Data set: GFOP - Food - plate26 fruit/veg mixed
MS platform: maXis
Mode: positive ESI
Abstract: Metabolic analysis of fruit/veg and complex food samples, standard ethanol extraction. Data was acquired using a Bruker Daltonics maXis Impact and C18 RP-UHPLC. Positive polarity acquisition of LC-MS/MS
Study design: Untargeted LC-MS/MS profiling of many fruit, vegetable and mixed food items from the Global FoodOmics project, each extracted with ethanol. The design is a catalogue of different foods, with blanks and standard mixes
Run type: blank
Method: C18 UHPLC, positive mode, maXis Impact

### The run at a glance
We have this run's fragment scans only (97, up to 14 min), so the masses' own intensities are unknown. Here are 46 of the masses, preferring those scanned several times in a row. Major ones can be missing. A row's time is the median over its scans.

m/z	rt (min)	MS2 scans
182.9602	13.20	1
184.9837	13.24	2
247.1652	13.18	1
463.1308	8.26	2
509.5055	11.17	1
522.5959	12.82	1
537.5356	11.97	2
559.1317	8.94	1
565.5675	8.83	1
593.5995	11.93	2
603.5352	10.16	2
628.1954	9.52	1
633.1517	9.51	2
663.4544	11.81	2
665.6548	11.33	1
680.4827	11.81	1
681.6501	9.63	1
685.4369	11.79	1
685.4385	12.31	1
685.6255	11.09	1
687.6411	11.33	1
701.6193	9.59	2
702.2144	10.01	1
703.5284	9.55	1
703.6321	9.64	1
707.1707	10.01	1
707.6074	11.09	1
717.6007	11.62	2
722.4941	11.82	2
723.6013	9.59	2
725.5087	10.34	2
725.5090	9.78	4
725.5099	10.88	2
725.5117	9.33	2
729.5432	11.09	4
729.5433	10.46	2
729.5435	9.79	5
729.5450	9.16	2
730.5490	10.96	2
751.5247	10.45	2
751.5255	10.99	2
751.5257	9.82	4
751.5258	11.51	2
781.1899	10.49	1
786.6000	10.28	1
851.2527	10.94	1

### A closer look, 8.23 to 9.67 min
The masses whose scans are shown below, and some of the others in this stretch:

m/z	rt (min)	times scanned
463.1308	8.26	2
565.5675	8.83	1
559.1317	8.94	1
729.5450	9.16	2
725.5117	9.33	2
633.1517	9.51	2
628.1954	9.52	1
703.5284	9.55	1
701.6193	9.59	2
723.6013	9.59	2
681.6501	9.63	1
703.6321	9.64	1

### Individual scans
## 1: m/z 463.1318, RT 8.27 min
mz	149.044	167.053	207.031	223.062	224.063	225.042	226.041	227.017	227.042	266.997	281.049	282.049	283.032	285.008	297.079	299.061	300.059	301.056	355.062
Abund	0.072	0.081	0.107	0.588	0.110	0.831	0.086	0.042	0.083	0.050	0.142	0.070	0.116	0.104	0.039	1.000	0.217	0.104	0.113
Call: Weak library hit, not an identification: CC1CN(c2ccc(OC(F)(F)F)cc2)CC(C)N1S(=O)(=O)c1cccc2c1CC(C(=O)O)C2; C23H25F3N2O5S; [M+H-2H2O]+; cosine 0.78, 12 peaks.

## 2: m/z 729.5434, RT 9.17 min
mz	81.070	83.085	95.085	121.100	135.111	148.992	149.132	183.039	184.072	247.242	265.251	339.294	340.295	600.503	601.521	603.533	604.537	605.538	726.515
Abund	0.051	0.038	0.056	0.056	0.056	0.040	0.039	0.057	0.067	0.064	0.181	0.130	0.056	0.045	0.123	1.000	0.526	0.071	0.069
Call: Ion C41H78O8P+, likely [M+H]+ of C41H77O8P; structure open. (p = 0.93). Class: Glycerophospholipids.
Peak assignments: 81.070 C6H9+; 95.085 C7H11+; 121.100 C9H13+; 247.242 C18H31+; 601.521 C39H69O4+; 603.533 C39H71O4+

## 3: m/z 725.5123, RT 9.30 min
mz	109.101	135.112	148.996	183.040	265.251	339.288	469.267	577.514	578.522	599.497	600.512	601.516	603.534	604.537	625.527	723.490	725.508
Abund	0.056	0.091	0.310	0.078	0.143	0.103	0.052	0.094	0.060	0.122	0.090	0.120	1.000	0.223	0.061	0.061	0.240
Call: Ion C41H74O8P+, likely [M+H]+ of C41H73O8P; structure open. A better scan would help confirm this. (p = 0.77).
Peak assignments: 109.101 C8H13+; 183.040 C5H12O5P+; 339.288 C21H39O3+; 469.267 C25H42O6P+; 601.516 C39H69O4+; 603.534 C39H71O4+; 625.527 C38H74O4P+ (C3O4 lost); 725.508 C41H74O8P+ precursor

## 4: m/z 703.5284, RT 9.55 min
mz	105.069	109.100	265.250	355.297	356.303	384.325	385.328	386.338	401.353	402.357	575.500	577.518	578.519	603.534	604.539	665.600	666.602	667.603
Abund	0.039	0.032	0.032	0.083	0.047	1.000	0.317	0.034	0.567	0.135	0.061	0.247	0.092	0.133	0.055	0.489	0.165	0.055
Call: A weak lead: PA 36:1, C39H75O8P, [M+H]+. (p = 0.58).
Peak assignments: 355.297 C25H39O+; 575.500 C37H67O4+; 577.518 C37H69O4+; 603.534 C39H71O4+

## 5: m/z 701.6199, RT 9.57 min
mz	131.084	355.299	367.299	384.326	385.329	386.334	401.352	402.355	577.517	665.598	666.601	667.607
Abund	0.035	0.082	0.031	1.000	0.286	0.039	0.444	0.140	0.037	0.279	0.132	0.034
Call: Best ion formula, uncertain: C44H81N2O4+. (p = 0.67). Class: Fatty Acyls.
Peak assignments: 355.299 C25H39O+; 384.326 C26H42NO+; 401.352 C26H45N2O+; 665.598 C44H77N2O2+ (2 H2O lost)
Structure candidates for C44H80N2O4 [M+H]+, most likely first: CCCCCCC(O)CCCCCCCCCCC(=O)NCc1cccc(CNC(=O)CCCCCCCCCCC(O)CCCCCC)c1, p=0.28; CCCCCCC(O)CCCCCCCCCCC(=O)NCc1ccc(CNC(=O)CCCCCCCCCCC(O)CCCCCC)cc1, p=0.17; CCCCCCCC(O)CCCCCCCCCC(=O)NCc1cccc(CNC(=O)CCCCCCCCCC(O)CCCCCCC)c1, p=0.03; none of these, p=0.52

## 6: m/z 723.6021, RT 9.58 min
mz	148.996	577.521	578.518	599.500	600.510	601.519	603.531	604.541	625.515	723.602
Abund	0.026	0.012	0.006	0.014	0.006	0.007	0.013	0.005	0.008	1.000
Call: Ion C44H80N2NaO4+, likely [M+Na]+ of C44H80N2O4; structure open. Another ion of the same compound would help confirm this. (p = 0.72).
Peak assignments: 148.996 C4H2N2NaO3+; 578.518 C36H68NO4+; 600.510 C42H66NO+; 723.602 C44H80N2NaO4+ precursor

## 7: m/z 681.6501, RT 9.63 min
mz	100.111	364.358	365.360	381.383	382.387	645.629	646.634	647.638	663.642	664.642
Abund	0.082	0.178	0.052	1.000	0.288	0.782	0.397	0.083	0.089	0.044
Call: Tentatively CCCCCCC(O)CCCCCCCCCCC(=O)NCCCCCCNC(=O)CCCCCCCCCCC(O)CCCCCC or a related isomer (C42H84N2O4, [M+H]+). (p = 0.51). Class: Fatty Acyls.
Peak assignments: 100.111 C6H14N+; 364.358 C24H46NO+; 381.383 C24H49N2O+; 645.629 C42H81N2O2+ (2 H2O lost); 663.642 C42H83N2O3+ (H2O lost)

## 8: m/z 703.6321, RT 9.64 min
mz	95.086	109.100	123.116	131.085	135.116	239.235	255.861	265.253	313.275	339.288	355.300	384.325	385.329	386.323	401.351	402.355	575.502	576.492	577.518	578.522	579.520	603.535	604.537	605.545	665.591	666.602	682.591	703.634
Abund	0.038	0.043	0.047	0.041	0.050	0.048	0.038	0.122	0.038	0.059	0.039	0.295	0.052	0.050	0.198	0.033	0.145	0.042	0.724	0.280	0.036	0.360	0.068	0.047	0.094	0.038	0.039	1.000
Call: Elutes with scan 7, and the two masses fit one molecule, C42H84N2O4, as [M+H]+ there and [M+Na]+ here. Going by this scan only: Tentatively CCCCCCCCC=CCCCCCCCC(=O)OCC(CN1CCN(C)CC1)OC(=O)CCCCCCCC=CCCCCCCCC or a related isomer (C44H82N2O4, [M+H]+). A better scan would help confirm this. (p = 0.64).
Peak assignments: 95.086 C7H11+; 109.100 C8H13+; 123.116 C9H15+; 131.085 C10H11+; 135.116 C10H15+; 239.235 C16H31O+; 313.275 C19H37O3+; 339.288 C21H39O3+; 355.300 C25H39O+; 384.325 C26H42NO+; 386.323 C22H44NO4+; 401.351 C26H45N2O+; 575.502 C37H67O4+; 576.492 C36H66NO4+; 577.518 C37H69O4+; 603.535 C39H71O4+; 703.634 C44H83N2O4+ precursor

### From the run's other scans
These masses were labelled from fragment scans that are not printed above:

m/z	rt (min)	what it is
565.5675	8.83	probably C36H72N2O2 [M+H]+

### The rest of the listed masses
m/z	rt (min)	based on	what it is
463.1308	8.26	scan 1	unlabelled
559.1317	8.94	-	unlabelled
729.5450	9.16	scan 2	probably C41H77O8P [M+H]+
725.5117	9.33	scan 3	probably C41H73O8P [M+H]+
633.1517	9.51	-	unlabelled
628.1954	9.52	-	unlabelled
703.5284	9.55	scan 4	tentatively PA 36:1, C39H75O8P [M+H]+
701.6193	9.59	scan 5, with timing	probably [M+H]+ of the molecule that gives 723.6013 (C44H80N2O4)
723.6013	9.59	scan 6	probably C44H80N2O4 [M+Na]+
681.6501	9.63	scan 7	tentatively CCCCCCC(O)CCCCCCCCCCC(=O)NCCCCCCNC(=O)CCCCCCCCCCC(O)CCCCCC or an isomer, C42H84N2O4 [M+H]+, usually a lab contaminant
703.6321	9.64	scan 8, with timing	tentatively CCCCCCCCC=CCCCCCCCC(=O)OCC(CN1CCN(C)CC1)OC(=O)CCCCCCCC=CCCCCCCCC or an isomer, C44H82N2O4 [M+H]+, though it may just be [M+Na]+ of the molecule that gives 681.6501 (C42H84N2O4), usually a lab contaminant

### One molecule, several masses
- At 9.59 min, 2 masses probably come from one molecule, C44H80N2O4: 723.6013 [M+Na]+ and 701.6193 [M+H]+.